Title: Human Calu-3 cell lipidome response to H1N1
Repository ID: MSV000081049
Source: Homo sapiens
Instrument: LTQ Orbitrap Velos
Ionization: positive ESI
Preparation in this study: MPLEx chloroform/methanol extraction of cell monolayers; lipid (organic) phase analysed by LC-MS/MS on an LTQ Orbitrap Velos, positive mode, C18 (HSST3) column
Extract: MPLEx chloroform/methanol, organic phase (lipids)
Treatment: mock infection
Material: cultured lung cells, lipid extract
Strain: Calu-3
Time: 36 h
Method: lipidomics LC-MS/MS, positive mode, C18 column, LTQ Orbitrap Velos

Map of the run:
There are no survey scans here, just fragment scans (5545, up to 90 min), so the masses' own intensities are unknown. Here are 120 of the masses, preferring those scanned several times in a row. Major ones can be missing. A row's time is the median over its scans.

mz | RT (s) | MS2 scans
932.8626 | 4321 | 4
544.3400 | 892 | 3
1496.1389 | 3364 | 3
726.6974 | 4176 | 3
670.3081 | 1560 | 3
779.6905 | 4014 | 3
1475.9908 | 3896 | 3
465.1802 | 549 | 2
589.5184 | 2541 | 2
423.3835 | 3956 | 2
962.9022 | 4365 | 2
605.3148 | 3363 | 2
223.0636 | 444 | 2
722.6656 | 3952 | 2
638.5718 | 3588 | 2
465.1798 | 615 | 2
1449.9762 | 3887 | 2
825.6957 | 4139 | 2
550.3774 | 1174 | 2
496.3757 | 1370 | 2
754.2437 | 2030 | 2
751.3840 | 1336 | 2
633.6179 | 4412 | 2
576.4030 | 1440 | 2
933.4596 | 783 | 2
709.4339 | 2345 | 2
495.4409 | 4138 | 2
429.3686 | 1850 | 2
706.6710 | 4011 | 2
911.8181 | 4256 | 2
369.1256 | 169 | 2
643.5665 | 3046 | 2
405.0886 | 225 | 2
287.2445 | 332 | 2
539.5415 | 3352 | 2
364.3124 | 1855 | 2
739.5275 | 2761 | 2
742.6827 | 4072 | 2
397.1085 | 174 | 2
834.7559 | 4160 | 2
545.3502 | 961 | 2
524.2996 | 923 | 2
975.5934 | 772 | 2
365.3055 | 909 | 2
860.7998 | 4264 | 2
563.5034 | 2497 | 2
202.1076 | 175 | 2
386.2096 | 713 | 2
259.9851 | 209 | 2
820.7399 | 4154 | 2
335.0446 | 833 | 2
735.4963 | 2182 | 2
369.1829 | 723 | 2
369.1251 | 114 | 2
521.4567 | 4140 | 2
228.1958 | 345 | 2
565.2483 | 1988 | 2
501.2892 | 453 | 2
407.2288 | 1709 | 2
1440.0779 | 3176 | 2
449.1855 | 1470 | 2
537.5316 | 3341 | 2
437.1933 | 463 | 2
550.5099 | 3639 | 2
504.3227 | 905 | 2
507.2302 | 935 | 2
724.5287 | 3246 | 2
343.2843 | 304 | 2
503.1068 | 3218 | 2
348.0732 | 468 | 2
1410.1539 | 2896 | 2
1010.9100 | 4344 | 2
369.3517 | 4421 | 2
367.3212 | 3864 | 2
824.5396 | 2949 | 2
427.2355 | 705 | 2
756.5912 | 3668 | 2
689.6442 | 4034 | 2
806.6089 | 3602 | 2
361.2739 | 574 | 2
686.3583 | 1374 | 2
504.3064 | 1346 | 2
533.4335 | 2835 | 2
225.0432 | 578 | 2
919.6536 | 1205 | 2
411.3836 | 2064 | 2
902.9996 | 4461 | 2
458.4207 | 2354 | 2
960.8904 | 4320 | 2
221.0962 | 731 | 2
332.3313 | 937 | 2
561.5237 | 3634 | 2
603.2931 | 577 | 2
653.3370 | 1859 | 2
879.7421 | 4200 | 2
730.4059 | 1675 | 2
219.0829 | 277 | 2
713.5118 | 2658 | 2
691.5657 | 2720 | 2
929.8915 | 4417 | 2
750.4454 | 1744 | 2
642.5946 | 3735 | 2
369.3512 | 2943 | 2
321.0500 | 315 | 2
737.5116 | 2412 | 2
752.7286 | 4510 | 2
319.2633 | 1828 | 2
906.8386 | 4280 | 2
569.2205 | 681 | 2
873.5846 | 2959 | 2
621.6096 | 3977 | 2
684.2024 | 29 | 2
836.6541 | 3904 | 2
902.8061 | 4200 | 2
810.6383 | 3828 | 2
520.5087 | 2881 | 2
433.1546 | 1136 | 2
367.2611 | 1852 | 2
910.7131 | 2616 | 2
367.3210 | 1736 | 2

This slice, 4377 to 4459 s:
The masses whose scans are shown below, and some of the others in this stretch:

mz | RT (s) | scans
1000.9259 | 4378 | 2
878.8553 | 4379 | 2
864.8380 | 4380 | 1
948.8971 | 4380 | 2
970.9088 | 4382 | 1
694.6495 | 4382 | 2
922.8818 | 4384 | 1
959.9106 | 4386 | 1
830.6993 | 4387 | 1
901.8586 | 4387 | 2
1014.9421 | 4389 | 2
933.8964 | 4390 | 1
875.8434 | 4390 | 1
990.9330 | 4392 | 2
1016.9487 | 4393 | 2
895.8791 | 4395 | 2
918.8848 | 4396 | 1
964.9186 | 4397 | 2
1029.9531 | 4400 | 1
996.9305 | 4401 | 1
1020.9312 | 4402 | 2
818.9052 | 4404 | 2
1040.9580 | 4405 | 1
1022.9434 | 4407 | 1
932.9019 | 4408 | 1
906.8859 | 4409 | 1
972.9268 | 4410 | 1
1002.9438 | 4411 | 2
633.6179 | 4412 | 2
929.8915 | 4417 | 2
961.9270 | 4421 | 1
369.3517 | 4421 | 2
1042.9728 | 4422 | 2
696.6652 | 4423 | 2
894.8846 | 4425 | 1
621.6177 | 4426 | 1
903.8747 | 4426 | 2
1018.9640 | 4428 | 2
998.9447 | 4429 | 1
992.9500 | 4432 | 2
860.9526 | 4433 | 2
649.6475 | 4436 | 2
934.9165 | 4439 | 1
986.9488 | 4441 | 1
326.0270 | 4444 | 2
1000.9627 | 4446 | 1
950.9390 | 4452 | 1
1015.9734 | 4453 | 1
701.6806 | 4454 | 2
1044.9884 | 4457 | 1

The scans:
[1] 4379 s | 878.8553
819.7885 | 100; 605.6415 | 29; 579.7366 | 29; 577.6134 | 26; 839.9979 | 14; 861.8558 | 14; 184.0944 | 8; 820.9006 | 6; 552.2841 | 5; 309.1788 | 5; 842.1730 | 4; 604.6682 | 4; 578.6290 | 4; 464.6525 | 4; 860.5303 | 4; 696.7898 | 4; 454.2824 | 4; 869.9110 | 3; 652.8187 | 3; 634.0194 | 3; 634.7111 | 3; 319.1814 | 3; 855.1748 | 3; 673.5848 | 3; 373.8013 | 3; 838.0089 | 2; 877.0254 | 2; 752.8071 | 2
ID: Best ion formula, uncertain: C56H112NO5+. This scan alone may not settle the call.

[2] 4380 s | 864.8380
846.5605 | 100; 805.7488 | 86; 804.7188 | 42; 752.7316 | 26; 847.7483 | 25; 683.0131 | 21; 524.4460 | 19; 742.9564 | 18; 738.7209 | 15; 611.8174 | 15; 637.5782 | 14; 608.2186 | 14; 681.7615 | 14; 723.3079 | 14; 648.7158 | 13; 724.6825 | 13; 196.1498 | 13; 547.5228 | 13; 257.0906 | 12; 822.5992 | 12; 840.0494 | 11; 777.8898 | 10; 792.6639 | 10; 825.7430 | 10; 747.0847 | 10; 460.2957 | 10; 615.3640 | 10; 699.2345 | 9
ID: Best ion formula, uncertain: C55H110NO5+.

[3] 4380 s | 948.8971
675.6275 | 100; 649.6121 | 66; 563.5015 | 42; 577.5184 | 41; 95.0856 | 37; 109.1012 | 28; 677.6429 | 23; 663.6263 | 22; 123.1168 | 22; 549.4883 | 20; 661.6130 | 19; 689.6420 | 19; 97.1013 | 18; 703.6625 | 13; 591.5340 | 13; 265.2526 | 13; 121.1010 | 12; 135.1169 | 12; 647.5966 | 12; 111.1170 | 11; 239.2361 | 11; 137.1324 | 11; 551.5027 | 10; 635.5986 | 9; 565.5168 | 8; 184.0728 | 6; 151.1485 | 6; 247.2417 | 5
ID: [M+NH4]+ of TG 57:1, C60H114O6 (rule-based lipid annotation).
Fragment ions:
- m/z 95.0856 C7H11+
- m/z 97.1013 C7H13+
- m/z 109.1012 C8H13+
- m/z 111.1170 C8H15+
- m/z 121.1010 C9H13+
- m/z 123.1168 C9H15+
- m/z 135.1169 C10H15+
- m/z 137.1324 C10H17+
- m/z 151.1485 C11H19+
- m/z 239.2361 C16H31O+
- m/z 247.2417 C18H31+
- m/z 265.2526 C18H33O+
- m/z 549.4883 C35H65O4+
- m/z 551.5027 C35H67O4+
- m/z 563.5015 C36H67O4+
- m/z 565.5168 C36H69O4+
- m/z 577.5184 C37H69O4+
- m/z 591.5340 C38H71O4+
- m/z 635.5986 C41H79O4+
- m/z 647.5966 C42H79O4+
- m/z 649.6121 C42H81O4+
- m/z 661.6130 C43H81O4+
- m/z 663.6263 C43H83O4+
- m/z 675.6275 C44H83O4+
- m/z 677.6429 C44H85O4+
- m/z 689.6420 C45H85O4+
- m/z 703.6625 C46H87O4+

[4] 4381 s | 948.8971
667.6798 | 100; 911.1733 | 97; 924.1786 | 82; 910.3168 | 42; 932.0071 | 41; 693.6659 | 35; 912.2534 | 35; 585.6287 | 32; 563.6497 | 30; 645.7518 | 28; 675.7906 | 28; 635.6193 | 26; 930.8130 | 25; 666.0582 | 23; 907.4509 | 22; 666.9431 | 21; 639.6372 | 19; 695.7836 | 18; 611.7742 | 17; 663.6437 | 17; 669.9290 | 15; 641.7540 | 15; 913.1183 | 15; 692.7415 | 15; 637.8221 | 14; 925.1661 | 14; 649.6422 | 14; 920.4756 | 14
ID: Best ion formula, uncertain: C60H118NO6+.

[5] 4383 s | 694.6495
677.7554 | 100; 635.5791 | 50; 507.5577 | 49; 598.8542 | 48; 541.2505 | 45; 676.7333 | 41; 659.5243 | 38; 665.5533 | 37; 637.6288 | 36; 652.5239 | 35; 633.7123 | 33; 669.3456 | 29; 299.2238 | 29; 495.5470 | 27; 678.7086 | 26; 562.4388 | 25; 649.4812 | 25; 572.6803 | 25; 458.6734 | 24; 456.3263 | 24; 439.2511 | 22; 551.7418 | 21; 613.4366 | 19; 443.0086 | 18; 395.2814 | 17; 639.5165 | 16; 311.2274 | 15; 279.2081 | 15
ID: Best ion formula, uncertain: C47H84NO2+. This scan alone may not settle the call.

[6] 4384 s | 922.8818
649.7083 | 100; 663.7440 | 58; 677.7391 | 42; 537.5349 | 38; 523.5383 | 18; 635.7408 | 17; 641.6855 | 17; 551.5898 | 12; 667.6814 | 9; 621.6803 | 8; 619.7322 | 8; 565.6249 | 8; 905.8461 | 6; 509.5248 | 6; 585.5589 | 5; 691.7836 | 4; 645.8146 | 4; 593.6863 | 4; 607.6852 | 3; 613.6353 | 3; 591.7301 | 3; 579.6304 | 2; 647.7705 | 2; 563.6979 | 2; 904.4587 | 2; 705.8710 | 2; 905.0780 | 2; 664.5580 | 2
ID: Best ion formula, uncertain: C58H116NO6+.

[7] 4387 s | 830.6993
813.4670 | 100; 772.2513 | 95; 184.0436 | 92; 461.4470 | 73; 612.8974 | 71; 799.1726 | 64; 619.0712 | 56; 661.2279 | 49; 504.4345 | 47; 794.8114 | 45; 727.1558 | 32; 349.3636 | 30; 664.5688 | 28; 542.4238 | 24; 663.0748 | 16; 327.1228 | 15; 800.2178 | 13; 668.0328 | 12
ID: Best ion formula, uncertain: C48H97NO7P+. This scan alone may not settle the call.

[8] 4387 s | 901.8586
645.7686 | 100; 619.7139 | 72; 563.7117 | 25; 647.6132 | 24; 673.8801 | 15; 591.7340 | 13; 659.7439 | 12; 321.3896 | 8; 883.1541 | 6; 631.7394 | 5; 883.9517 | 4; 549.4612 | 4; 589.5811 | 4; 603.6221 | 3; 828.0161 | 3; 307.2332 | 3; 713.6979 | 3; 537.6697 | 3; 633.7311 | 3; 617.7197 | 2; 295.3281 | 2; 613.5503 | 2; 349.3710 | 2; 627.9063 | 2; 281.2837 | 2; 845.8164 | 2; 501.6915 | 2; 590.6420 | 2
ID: The ion is C59H113O5+. This scan alone may not settle the call.

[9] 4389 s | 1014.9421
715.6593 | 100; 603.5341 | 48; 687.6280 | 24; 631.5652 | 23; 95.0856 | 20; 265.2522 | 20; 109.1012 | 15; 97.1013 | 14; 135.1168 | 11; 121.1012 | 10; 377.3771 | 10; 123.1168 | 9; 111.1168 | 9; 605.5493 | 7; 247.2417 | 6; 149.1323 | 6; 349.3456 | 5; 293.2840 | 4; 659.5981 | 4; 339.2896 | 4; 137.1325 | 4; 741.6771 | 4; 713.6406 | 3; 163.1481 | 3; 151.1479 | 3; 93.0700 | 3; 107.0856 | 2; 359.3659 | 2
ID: triacylglycerol; TG 62:3; C65H120O6; [M+NH4]+.
Fragment ions:
- m/z 95.0856 C7H11+
- m/z 97.1013 C7H13+
- m/z 109.1012 C8H13+
- m/z 111.1168 C8H15+
- m/z 121.1012 C9H13+
- m/z 123.1168 C9H15+
- m/z 135.1168 C10H15+
- m/z 137.1325 C10H17+
- m/z 149.1323 C11H17+
- m/z 247.2417 C18H31+
- m/z 265.2522 C18H33O+
- m/z 293.2840 C20H37O+
- m/z 339.2896 C21H39O3+
- m/z 349.3456 C24H45O+
- m/z 377.3771 C26H49O+
- m/z 603.5341 C39H71O4+
- m/z 605.5493 C39H73O4+
- m/z 631.5652 C41H75O4+
- m/z 659.5981 C43H79O4+
- m/z 687.6280 C45H83O4+
- m/z 715.6593 C47H87O4+

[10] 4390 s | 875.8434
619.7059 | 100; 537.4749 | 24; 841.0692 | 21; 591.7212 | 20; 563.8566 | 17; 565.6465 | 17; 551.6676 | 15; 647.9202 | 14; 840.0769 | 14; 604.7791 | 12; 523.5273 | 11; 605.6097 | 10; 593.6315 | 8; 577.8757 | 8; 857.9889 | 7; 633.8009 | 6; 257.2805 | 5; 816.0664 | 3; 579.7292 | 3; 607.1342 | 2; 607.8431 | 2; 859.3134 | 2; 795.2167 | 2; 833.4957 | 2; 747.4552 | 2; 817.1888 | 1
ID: Best ion formula, uncertain: C57H111O5+. This scan alone may not settle the call.

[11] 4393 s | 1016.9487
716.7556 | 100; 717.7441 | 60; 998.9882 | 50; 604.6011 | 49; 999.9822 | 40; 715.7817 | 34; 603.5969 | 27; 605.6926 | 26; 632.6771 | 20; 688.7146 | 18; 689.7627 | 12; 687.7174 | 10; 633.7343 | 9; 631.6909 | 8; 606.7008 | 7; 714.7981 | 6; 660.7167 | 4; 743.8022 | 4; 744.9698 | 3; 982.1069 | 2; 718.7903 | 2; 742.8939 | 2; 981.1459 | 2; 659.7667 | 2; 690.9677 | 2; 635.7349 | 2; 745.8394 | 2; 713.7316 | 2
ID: Best ion formula, uncertain: C65H124NO6+. The selected precursor is its M+2 isotope peak.

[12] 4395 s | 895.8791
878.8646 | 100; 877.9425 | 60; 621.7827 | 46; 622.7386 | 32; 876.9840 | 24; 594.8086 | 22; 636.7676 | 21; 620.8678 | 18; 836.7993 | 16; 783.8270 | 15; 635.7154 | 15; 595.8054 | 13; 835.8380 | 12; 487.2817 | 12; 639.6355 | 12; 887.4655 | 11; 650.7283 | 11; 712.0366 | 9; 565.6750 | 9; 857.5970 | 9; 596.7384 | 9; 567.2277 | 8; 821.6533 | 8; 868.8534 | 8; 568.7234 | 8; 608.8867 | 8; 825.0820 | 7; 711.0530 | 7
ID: Best ion formula, uncertain: C56H115N2O5+. Another ion of the same compound would help confirm this.

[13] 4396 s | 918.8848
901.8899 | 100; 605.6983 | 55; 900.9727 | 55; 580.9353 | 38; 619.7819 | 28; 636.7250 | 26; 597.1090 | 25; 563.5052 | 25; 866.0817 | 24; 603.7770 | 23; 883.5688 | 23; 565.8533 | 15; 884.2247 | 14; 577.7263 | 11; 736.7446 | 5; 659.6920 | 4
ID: Best ion formula, uncertain: C59H116NO5+.

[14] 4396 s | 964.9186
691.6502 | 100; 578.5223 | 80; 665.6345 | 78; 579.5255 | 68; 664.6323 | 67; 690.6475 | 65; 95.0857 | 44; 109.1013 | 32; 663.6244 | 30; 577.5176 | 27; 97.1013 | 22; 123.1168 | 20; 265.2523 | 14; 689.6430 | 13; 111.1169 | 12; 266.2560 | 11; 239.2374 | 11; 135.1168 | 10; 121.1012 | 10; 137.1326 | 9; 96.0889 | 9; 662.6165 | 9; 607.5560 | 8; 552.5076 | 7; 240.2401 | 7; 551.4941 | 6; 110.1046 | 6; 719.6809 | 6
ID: By mass alone: 137.1326 C10H17+, 135.1168 C10H15+, 123.1168 C9H15+, 121.1012 C9H13+, 111.1169 C8H15+, 109.1013 C8H13+, 97.1013 C7H13+, 95.0857 C7H11+.

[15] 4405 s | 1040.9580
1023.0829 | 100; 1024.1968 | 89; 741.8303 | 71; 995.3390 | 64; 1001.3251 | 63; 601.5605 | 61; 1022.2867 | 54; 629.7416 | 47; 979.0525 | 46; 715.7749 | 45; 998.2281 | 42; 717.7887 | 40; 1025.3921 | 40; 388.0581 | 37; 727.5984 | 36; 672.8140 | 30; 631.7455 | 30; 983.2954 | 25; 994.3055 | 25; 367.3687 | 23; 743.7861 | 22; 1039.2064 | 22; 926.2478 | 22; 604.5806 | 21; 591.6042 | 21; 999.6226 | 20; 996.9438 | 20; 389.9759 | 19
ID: Best ion formula, uncertain: C67H126NO6+.

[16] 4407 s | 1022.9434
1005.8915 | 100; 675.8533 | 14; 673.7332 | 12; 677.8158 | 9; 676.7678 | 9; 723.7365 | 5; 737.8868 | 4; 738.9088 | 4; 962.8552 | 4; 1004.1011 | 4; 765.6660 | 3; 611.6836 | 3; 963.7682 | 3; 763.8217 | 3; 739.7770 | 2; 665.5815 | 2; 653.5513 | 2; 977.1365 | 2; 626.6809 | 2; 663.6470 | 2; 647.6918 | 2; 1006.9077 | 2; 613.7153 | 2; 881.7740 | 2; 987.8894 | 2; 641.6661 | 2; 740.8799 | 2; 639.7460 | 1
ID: Best ion formula, uncertain: C67H124NO5+. Another ion of the same compound would help confirm this.

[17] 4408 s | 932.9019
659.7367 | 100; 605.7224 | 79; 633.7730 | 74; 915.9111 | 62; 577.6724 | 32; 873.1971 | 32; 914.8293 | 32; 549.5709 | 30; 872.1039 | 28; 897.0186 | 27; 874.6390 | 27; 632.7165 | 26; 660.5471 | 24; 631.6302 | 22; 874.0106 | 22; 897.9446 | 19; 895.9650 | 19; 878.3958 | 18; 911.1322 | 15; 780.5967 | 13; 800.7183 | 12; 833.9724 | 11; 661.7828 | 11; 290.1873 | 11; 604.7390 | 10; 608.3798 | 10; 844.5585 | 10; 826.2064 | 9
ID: Best ion formula, uncertain: C60H118NO5+. This scan alone may not settle the call.

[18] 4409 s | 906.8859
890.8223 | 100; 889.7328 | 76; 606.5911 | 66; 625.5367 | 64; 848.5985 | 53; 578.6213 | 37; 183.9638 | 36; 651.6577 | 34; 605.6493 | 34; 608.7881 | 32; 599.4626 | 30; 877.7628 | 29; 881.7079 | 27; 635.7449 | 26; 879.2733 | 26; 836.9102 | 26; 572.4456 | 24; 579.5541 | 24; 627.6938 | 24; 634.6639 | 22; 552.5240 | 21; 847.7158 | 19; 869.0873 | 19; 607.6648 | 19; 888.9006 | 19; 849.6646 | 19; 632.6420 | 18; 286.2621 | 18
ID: Best ion formula, uncertain: C58H116NO5+. This scan alone may not settle the call.

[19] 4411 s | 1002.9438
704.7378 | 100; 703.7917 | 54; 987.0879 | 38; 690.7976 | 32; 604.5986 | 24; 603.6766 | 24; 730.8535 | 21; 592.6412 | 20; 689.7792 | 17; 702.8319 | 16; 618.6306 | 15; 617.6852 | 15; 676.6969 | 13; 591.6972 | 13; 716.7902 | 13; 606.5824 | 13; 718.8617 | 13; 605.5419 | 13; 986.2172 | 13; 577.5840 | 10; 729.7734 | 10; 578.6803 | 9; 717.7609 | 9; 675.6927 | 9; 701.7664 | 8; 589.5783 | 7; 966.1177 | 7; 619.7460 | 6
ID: Best ion formula, uncertain: C64H124NO6+. Class: Glycerolipids.
Fragment ions:
- m/z 592.6412 C40H82NO+
- m/z 606.5824 C39H76NO3+
- m/z 676.6969 C45H90NO2+

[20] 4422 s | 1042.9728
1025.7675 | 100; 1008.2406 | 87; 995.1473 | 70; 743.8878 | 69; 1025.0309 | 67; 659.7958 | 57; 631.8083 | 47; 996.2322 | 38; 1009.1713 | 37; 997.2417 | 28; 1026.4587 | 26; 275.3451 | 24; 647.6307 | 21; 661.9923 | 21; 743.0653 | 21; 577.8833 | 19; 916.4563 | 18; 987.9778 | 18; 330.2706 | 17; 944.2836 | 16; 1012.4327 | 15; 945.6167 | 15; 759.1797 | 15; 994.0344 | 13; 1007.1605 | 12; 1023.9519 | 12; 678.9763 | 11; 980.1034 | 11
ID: Best ion formula, uncertain: C67H128NO6+.

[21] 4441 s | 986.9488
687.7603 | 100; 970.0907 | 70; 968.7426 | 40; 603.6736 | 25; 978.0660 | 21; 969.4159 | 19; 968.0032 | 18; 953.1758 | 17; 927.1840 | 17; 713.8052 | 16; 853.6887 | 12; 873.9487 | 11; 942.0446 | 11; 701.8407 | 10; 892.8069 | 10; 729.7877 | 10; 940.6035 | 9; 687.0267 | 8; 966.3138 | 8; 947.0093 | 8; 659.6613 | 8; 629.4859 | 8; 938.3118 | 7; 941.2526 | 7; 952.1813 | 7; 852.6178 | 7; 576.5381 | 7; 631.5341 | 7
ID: Best ion formula, uncertain: C64H124NO5+.

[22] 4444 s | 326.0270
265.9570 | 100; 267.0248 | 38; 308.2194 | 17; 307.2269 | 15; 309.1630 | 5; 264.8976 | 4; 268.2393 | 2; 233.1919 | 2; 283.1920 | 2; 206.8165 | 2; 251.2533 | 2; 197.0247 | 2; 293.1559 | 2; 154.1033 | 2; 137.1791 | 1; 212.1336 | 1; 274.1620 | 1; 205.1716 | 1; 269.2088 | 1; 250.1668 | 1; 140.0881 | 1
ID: Formula candidates: C12H12N3O4S2+, score 0.21.

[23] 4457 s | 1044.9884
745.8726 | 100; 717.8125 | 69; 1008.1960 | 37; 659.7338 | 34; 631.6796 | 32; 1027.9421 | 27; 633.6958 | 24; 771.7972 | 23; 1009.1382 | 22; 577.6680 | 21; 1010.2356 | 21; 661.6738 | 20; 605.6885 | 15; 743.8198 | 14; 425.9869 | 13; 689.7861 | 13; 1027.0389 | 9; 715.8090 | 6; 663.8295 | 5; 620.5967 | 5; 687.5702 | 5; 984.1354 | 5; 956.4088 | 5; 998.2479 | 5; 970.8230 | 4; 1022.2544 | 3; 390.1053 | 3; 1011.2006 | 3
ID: Best ion formula, uncertain: C67H130NO6+.

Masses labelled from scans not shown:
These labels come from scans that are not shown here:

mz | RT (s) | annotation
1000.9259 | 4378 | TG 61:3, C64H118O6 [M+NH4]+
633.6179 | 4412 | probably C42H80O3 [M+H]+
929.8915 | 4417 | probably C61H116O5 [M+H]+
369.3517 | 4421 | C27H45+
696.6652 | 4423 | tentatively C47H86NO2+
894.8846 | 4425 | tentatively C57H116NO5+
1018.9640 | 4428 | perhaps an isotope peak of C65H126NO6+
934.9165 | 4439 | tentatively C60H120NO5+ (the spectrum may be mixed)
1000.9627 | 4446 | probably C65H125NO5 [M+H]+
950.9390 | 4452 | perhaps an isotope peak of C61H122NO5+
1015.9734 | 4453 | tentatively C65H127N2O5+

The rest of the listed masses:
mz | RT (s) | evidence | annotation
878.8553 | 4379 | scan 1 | tentatively C56H112NO5+
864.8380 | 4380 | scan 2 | tentatively C55H110NO5+
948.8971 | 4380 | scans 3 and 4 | TG 57:1, C60H114O6 [M+NH4]+
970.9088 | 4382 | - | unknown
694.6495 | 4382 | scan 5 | tentatively C47H84NO2+
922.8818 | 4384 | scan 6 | tentatively C58H116NO6+
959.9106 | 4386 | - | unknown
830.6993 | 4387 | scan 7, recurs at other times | tentatively C48H97NO7P+ (perhaps background, or a peak's tail)
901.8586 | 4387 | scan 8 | probably C59H113O5+
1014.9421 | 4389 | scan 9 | TG 62:3, C65H120O6 [M+NH4]+
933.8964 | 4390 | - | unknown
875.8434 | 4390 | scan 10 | tentatively C57H111O5+
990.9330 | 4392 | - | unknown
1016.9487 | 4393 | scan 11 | perhaps an isotope peak of C65H124NO6+
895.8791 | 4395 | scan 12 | tentatively C56H115N2O5+
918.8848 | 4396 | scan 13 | tentatively C59H116NO5+
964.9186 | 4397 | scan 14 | unknown
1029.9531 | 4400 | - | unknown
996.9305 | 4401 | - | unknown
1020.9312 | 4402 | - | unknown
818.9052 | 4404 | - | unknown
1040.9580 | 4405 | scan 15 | tentatively C67H126NO6+
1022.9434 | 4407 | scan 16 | tentatively C67H124NO5+
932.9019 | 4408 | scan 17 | tentatively C60H118NO5+
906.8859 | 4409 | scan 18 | tentatively C58H116NO5+
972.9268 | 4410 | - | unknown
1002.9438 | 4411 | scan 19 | tentatively C64H124NO6+
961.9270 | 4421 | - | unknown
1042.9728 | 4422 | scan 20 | tentatively C67H128NO6+
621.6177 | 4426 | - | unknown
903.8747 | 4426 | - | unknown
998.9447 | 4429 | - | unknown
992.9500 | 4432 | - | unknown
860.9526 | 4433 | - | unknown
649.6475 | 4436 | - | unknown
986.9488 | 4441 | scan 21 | tentatively C64H124NO5+
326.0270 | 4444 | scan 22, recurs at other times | unknown (perhaps background, or a peak's tail)
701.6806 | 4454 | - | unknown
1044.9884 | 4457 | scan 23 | tentatively C67H130NO6+